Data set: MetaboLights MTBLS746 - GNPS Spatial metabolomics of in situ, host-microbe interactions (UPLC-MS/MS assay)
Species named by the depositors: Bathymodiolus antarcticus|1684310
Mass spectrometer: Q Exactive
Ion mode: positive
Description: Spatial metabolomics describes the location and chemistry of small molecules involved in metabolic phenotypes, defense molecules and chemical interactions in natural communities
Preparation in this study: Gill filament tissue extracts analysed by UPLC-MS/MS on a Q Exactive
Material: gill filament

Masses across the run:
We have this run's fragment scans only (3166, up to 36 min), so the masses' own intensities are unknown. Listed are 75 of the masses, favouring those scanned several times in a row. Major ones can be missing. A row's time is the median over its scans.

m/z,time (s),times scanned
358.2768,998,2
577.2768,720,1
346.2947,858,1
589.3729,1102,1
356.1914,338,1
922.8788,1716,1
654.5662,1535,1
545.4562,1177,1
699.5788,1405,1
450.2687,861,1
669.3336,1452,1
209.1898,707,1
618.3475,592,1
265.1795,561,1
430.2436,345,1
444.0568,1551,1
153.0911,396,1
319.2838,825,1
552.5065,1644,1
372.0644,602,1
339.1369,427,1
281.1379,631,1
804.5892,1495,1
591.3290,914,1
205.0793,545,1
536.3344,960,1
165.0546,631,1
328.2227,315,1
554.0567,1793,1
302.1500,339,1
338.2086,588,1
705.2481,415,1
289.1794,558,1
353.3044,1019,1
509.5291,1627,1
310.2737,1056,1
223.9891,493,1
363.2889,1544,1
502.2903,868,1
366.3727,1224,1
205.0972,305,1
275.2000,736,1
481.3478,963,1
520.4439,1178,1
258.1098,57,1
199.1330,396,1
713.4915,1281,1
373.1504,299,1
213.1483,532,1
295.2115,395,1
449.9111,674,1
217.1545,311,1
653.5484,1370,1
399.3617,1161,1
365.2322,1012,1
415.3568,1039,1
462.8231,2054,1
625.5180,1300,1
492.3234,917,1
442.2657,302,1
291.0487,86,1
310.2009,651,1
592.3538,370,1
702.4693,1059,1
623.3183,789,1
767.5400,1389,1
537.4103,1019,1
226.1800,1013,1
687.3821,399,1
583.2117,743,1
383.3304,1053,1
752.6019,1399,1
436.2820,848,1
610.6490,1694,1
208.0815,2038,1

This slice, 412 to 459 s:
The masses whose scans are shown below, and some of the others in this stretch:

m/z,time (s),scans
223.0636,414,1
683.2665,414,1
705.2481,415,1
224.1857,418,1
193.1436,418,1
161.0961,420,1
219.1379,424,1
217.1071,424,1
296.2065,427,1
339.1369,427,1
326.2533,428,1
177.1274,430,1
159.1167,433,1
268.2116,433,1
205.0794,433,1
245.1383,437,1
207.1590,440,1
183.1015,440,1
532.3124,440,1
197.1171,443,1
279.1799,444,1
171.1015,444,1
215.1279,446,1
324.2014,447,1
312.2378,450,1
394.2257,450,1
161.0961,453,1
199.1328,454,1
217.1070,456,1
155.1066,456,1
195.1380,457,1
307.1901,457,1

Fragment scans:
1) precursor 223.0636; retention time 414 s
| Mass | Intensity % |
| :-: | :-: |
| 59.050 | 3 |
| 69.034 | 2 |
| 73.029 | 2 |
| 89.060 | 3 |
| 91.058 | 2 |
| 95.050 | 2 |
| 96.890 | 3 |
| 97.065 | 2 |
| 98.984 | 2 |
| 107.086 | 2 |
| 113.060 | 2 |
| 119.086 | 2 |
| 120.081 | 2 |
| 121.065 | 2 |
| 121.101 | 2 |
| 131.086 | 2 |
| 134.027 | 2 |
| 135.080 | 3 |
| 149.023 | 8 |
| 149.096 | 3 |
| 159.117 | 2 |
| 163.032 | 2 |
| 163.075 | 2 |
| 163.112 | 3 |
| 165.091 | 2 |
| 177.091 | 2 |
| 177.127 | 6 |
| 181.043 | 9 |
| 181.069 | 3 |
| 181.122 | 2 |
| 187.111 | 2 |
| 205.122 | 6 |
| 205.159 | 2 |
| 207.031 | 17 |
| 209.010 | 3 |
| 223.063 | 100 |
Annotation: By mass alone: 135.080 C9H11O+, 131.086 C10H11+, 121.065 C8H9O+, 120.081 C8H10N+, 119.086 C9H11+, 113.060 C6H9O2+, 107.086 C8H11+, 97.065 C6H9O+, 95.050 C6H7O+, 89.060 C4H9O2+, 73.029 C3H5O2+.

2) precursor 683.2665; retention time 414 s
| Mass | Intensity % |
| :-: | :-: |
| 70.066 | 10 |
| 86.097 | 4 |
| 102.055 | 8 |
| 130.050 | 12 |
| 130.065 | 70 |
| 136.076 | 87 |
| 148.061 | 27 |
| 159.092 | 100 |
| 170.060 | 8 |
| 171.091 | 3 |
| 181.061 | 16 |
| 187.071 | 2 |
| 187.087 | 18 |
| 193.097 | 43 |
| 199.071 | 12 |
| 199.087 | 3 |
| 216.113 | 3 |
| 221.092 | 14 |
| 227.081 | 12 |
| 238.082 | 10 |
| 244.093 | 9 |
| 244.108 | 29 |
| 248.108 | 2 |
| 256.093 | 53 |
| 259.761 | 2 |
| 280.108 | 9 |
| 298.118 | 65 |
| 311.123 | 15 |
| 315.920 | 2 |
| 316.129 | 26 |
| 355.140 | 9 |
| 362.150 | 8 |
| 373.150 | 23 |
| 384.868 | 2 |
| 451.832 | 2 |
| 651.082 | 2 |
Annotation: Tentative composition C32H39N6O11+. Confidence 0.58.
Peaks: 373.150: C17H25O9+; 362.150: C21H20N3O3+; 316.129: C16H18N3O4+; 298.118: C16H16N3O3+; 280.108: C16H14N3O2+; 256.093: C10H14N3O5+; 244.108: C13H14N3O2+; 244.093: C9H14N3O5+; 238.082: C10H12N3O4+; 227.081: C13H11N2O2+; 221.092: C11H13N2O3+; 199.071: C8H11N2O4+; 193.097: C10H13N2O2+; 187.087: C11H11N2O+; 181.061: C8H9N2O3+; 170.060: C11H8NO+; 159.092: C10H11N2+; 148.061: C5H10NO4+; 136.076: C8H10NO+; 130.065: C9H8N+; 130.050: C5H8NO3+; 102.055: C4H8NO2+; 70.066: C4H8N+
Structure candidates for C32H38N6O11 [M+H]+, most likely first: NC(CCC(=O)O)C(=O)NC(Cc1c[nH]c2ccccc12)C(=O)NC(CCC(=O)O)C(=O)NC(Cc1ccc(O)cc1)C(=O)NCC(=O)O: 0.15; CC(N)C(=O)NC(Cc1ccc(O)cc1)C(=O)NC(Cc1c[nH]c2ccccc12)C(=O)NC(CCC(=O)O)C(=O)NC(CC(=O)O)C(=O)O (in silico): 0.03; something else: 0.82

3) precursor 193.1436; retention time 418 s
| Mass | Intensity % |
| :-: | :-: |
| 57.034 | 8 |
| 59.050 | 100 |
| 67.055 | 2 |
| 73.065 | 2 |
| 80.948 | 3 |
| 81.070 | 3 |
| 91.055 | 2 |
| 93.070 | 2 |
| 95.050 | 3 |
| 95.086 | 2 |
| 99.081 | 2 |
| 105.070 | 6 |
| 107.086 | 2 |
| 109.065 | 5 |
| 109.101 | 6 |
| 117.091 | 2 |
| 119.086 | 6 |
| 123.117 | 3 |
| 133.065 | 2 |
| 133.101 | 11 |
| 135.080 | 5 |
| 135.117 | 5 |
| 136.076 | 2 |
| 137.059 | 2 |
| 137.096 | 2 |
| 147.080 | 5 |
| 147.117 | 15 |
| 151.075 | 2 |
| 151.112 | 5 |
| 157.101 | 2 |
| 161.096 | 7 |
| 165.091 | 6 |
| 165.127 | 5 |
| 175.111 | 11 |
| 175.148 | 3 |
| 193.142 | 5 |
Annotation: Likely formula C9H20O4 ([M+H]+, ion C9H21O4+). Confidence 0.94. Likely class: Organooxygen compounds.
Peaks: 193.142: precursor; 109.101: C8H13+; 109.065: C7H9O+; 105.070: C8H9+; 59.050: C3H7O+ loss of C6H14O3; 57.034: C3H5O+
Structure candidates for C9H20O4 [M+H]+, most likely first: 2-[2-(2-hydroxypropoxy)propoxy]propan-1-ol, CC(O)COC(C)COC(C)CO: 0.17; 3-[3-(3-hydroxypropoxy)propoxy]propan-1-ol, OCCCOCCCOCCCO: 0.07; something else: 0.76

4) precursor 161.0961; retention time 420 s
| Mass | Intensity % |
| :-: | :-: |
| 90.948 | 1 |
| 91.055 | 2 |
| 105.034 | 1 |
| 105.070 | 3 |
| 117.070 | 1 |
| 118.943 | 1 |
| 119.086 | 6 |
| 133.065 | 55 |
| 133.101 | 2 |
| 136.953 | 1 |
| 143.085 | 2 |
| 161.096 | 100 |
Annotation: Composition C11H13O+; not identified further. Confidence 1.00.
Peaks: 161.096: precursor; 133.101: C10H13+ loss of CO; 133.065: C9H9O+ loss of C2H4; 119.086: C9H11+ loss of C2H2O; 105.070: C8H9+ loss of C3H4O

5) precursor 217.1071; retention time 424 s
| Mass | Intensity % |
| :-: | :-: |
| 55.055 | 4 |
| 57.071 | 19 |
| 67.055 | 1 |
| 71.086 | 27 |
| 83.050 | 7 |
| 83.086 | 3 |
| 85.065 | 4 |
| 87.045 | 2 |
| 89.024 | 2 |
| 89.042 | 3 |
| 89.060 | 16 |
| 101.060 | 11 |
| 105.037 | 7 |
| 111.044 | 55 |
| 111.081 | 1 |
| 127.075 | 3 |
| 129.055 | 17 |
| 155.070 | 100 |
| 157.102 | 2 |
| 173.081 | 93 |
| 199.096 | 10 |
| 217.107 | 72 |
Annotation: Composition C10H17O5+; not identified further. Confidence 0.99.
Peaks: 217.107: precursor; 199.096: C10H15O4+ loss of H2O; 173.081: C8H13O4+ loss of C2H4O; 155.070: C8H11O3+ loss of C2H6O2; 129.055: C6H9O3+ loss of C4H8O2; 111.044: C6H7O2+ loss of C4H10O3; 101.060: C5H9O2+ loss of C5H8O3; 89.060: C4H9O2+ loss of C6H8O3; 85.065: C5H9O+ loss of C5H8O4; 83.050: C5H7O+ loss of C5H10O4; 71.086: C5H11+ loss of C5H6O5; 57.071: C4H9+ loss of C6H8O5; 55.055: C4H7+ loss of C6H10O5

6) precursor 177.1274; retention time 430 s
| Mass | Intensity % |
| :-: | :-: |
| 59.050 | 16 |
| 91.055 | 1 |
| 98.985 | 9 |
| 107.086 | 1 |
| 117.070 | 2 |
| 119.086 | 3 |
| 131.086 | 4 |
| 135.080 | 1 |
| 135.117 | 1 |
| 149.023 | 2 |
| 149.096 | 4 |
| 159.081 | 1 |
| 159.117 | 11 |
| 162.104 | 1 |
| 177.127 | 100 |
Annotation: Composition C12H17O+; not identified further. Confidence 0.98.
Peaks: 177.127: precursor; 159.117: C12H15+ loss of H2O; 149.096: C10H13O+ loss of C2H4; 131.086: C10H11+ loss of C2H6O; 119.086: C9H11+ loss of C3H6O; 117.070: C9H9+ loss of C3H8O; 107.086: C8H11+ loss of C4H6O; 91.055: C7H7+ loss of C5H10O; 59.050: C3H7O+ loss of C9H10

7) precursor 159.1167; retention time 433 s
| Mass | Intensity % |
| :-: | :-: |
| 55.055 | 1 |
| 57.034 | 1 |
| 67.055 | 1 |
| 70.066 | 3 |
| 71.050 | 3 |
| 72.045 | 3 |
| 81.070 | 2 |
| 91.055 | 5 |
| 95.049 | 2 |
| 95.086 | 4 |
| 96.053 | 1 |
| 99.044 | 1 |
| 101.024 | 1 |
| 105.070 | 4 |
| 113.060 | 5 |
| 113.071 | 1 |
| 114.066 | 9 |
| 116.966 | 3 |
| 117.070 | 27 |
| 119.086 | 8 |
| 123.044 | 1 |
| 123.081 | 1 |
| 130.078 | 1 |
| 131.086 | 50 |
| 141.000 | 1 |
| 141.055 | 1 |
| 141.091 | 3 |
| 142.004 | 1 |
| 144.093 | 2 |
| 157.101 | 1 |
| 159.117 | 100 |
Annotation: Composition C12H15+; not identified further. Confidence 0.97.
Peaks: 159.117: precursor; 131.086: C10H11+ loss of C2H4; 119.086: C9H11+ loss of C3H4; 117.070: C9H9+ loss of C3H6; 105.070: C8H9+ loss of C4H6; 95.086: C7H11+ loss of C5H4; 91.055: C7H7+ loss of C5H8; 81.070: C6H9+ loss of C6H6

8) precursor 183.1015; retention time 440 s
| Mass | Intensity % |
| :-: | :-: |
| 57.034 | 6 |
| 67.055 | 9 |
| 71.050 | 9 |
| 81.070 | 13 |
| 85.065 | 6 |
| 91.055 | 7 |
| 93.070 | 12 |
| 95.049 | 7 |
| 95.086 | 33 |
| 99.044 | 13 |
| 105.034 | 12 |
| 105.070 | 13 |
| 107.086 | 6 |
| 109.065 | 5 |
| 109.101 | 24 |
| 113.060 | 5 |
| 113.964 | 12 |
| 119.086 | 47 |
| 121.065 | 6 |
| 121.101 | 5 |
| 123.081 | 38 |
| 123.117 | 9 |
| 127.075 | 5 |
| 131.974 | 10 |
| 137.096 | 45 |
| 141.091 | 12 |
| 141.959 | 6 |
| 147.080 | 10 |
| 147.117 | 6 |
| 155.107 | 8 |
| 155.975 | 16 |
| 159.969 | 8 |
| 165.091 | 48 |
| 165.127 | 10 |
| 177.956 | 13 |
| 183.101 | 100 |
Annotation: Likely formula C10H14O3 ([M+H]+, ion C10H15O3+). Confidence 0.74.
Peaks: 183.101: precursor; 165.091: C10H13O2+ loss of H2O; 155.107: C9H15O2+ loss of CO; 147.080: C10H11O+ loss of 2 H2O; 141.091: C8H13O2+ loss of C2H2O; 137.096: C9H13O+ loss of CH2O2; 127.075: C7H11O2+ loss of C3H4O; 123.081: C8H11O+ loss of C2H4O2; 121.101: C9H13+ loss of CH2O3; 121.065: C8H9O+ loss of C2H6O2; 119.086: C9H11+ loss of CH2O2 + H2O; 113.060: C6H9O2+ loss of C4H6O; 109.101: C8H13+ loss of C2H2O3; 109.065: C7H9O+ loss of C3H6O2; 107.086: C8H11+ loss of C2H4O3; 105.070: C8H9+ loss of C2H6O3; 105.034: C7H5O+; 99.044: C5H7O2+ loss of C5H8O; 95.086: C7H11+ loss of C3H4O3; 95.049: C6H7O+ loss of C4H8O2; 93.070: C7H9+ loss of C3H6O3; 91.055: C7H7+ loss of C3H8O3; 85.065: C5H9O+ loss of C5H6O2; 81.070: C6H9+ loss of C4H6O3; 71.050: C4H7O+ loss of C6H8O2; 67.055: C5H7+ loss of C5H8O3; 57.034: C3H5O+ loss of C7H10O2

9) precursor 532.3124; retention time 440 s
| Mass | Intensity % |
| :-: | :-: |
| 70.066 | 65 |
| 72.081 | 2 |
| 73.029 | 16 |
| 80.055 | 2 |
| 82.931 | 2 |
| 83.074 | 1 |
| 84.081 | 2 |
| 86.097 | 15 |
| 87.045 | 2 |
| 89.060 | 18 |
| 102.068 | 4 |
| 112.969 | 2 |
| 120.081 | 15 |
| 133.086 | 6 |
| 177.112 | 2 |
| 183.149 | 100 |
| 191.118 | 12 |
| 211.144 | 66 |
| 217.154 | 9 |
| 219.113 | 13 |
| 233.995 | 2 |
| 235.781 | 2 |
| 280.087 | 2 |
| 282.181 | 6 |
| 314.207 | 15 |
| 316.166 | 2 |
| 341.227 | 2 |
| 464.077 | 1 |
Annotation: Likely formula C27H41N5O6 ([M+H]+, ion C27H42N5O6+). Confidence 0.95. Likely class: Polypeptides.
Peaks: 314.207: C15H28N3O4+; 219.113: C12H15N2O2+; 217.154: C10H21N2O3+; 211.144: C11H19N2O2+; 191.118: C11H15N2O+; 183.149: C10H19N2O+; 120.081: C8H10N+; 86.097: C5H12N+; 73.029: C3H5O2+; 70.066: C4H8N+

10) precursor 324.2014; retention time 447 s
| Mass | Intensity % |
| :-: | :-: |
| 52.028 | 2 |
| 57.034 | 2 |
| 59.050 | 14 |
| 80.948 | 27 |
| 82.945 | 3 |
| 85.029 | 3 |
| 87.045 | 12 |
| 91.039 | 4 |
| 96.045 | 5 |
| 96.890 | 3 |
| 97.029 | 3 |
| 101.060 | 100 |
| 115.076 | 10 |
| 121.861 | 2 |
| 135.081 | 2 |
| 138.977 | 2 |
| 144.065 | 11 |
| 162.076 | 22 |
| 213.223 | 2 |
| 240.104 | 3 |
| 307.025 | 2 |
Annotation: Tentative composition C14H30NO7+. This spectrum alone may not be enough to confirm it. Confidence 0.76.
Peaks: 162.076: C6H12NO4+ loss of C8H18O3; 115.076: C6H11O2+; 101.060: C5H9O2+; 91.039: C3H7O3+; 87.045: C4H7O2+; 59.050: C3H7O+

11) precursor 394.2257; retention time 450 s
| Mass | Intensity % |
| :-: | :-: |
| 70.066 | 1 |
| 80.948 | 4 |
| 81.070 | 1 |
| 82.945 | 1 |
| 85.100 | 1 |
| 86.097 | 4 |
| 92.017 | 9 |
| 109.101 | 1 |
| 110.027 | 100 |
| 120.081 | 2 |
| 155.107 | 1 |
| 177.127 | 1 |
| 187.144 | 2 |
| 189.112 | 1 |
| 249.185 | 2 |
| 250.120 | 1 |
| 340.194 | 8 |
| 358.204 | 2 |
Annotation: Tentative composition C18H36NO6S+. Confidence 0.51.
Peaks: 110.027: C2H8NO2S+; 92.017: C2H6NOS+; 86.097: C5H12N+

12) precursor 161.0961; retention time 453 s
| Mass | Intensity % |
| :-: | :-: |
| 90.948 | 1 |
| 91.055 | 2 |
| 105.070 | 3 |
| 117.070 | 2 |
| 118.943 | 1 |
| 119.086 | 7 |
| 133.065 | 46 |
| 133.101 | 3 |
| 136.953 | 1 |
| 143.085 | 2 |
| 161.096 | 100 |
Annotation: Composition C11H13O+; not identified further. Confidence 1.00.
Peaks: 161.096: precursor; 143.085: C11H11+ loss of H2O; 133.101: C10H13+ loss of CO; 133.065: C9H9O+ loss of C2H4; 119.086: C9H11+ loss of C2H2O; 105.070: C8H9+ loss of C3H4O; 91.055: C7H7+ loss of C4H6O

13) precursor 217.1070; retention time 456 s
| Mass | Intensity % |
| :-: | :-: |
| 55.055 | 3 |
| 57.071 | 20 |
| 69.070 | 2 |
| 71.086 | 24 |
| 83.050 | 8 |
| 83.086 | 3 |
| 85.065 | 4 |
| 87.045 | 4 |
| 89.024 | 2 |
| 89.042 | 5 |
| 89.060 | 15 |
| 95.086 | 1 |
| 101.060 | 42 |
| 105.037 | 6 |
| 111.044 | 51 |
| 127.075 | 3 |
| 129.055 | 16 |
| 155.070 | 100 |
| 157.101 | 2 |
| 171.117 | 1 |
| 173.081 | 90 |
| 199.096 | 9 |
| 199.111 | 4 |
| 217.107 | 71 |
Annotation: Composition C10H17O5+; not identified further. Confidence 0.99.
Peaks: 217.107: precursor; 199.096: C10H15O4+ loss of H2O; 173.081: C8H13O4+ loss of C2H4O; 155.070: C8H11O3+ loss of C2H6O2; 129.055: C6H9O3+ loss of C4H8O2; 111.044: C6H7O2+ loss of C4H10O3; 101.060: C5H9O2+ loss of C5H8O3; 89.060: C4H9O2+ loss of C6H8O3; 87.045: C4H7O2+ loss of C6H10O3; 85.065: C5H9O+ loss of C5H8O4; 83.050: C5H7O+ loss of C5H10O4; 71.086: C5H11+ loss of C5H6O5; 57.071: C4H9+ loss of C6H8O5

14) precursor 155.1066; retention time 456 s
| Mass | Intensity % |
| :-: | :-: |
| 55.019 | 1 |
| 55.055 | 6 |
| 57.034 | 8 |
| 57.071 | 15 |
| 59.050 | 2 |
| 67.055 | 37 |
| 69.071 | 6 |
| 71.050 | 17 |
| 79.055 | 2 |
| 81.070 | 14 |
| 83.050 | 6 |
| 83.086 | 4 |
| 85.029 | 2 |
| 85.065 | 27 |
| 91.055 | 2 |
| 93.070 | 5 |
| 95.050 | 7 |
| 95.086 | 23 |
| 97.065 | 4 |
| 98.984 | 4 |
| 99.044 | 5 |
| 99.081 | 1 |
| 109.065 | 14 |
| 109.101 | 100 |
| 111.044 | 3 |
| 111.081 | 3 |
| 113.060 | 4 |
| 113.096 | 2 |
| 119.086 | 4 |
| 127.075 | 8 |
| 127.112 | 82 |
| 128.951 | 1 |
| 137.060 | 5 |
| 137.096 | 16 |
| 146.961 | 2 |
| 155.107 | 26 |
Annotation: Composition C9H15O2+; not identified further. Confidence 1.00.
Peaks: 155.107: precursor; 137.096: C9H13O+ loss of H2O; 127.112: C8H15O+ loss of CO; 127.075: C7H11O2+ loss of C2H4; 109.101: C8H13+ loss of CH2O2; 109.065: C7H9O+ loss of C2H6O; 99.044: C5H7O2+ loss of C4H8; 97.065: C6H9O+ loss of C3H6O; 95.086: C7H11+ loss of C2H4O2; 95.050: C6H7O+ loss of C3H8O; 93.070: C7H9+ loss of C2H6O2; 85.065: C5H9O+ loss of C4H6O; 83.050: C5H7O+ loss of C4H8O; 81.070: C6H9+ loss of C3H6O2; 71.050: C4H7O+ loss of C5H8O; 69.071: C5H9+ loss of C4H6O2; 67.055: C5H7+ loss of C4H8O2; 57.071: C4H9+ loss of C5H6O2; 57.034: C3H5O+ loss of C6H10O; 55.055: C4H7+ loss of C5H8O2

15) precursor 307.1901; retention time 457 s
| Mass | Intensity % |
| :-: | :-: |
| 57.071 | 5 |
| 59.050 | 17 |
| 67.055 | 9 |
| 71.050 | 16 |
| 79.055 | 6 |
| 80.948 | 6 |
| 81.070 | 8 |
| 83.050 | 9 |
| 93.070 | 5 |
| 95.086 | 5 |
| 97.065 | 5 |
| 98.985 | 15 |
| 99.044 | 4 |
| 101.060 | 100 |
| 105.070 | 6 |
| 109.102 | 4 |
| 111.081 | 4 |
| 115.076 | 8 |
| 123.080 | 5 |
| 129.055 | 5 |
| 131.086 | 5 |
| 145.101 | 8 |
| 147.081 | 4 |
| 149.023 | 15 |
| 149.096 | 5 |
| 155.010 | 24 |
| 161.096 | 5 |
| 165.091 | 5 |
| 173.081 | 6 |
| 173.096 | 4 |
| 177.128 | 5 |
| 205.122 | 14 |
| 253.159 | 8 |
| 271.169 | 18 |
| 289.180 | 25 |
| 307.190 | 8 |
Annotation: Composition C18H27O4+; not identified further. Confidence 0.96.
Peaks: 307.190: precursor; 289.180: C18H25O3+ loss of H2O; 253.159: C18H21O+ loss of 3 H2O; 205.122: C13H17O2+ loss of C5H10O2; 177.128: C12H17O+ loss of C6H10O3; 173.096: C12H13O+ loss of C6H14O3; 173.081: C8H13O4+ loss of C10H14; 165.091: C10H13O2+ loss of C8H14O2; 161.096: C11H13O+ loss of C7H14O3; 149.096: C10H13O+ loss of C8H14O3; 149.023: C8H5O3+ loss of C10H22O; 147.081: C10H11O+ loss of C8H16O3; 145.101: C11H13+ loss of C7H14O4; 131.086: C10H11+ loss of C8H16O4; 129.055: C6H9O3+ loss of C12H18O; 123.080: C8H11O+ loss of C10H16O3; 115.076: C6H11O2+ loss of C12H16O2; 111.081: C7H11O+ loss of C11H16O3; 109.102: C8H13+ loss of C10H14O4; 105.070: C8H9+; 101.060: C5H9O2+; 99.044: C5H7O2+; 97.065: C6H9O+; 95.086: C7H11+; 93.070: C7H9+; 83.050: C5H7O+; 81.070: C6H9+; 79.055: C6H7+; 71.050: C4H7O+; 67.055: C5H7+; 59.050: C3H7O+; 57.071: C4H9+

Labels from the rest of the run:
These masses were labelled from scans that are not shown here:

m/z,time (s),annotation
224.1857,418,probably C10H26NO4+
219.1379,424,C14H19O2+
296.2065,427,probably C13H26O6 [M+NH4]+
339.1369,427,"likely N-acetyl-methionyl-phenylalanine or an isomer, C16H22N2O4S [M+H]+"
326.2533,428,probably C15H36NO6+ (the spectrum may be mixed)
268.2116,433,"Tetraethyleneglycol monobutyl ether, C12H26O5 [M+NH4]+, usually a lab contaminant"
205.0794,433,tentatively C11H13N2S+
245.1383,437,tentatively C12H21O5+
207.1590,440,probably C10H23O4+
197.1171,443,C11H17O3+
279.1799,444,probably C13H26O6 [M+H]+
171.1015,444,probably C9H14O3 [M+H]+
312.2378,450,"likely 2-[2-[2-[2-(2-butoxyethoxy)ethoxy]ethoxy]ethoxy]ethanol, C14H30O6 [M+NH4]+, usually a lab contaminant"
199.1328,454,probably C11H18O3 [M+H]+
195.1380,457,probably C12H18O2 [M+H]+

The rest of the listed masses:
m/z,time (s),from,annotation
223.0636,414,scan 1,unassigned
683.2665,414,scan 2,tentatively C32H39N6O11+
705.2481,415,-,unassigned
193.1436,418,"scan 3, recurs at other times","probably C9H20O4 [M+H]+ (perhaps background, or a peak's tail)"
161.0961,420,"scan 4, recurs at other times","C11H13O+ (perhaps background, or a peak's tail)"
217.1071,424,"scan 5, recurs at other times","C10H17O5+ (perhaps background, or a peak's tail)"
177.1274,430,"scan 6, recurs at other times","C12H17O+ (perhaps background, or a peak's tail)"
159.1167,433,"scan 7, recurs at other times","C12H15+ (perhaps background, or a peak's tail)"
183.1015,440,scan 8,probably C10H14O3 [M+H]+
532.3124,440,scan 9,probably C27H41N5O6 [M+H]+
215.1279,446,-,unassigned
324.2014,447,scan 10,tentatively C14H30NO7+
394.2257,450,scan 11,tentatively C18H36NO6S+
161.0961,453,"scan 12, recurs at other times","C11H13O+ (perhaps background, or a peak's tail)"
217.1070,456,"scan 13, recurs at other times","C10H17O5+ (perhaps background, or a peak's tail)"
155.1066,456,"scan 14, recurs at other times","C9H15O2+ (perhaps background, or a peak's tail)"
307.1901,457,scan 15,C18H27O4+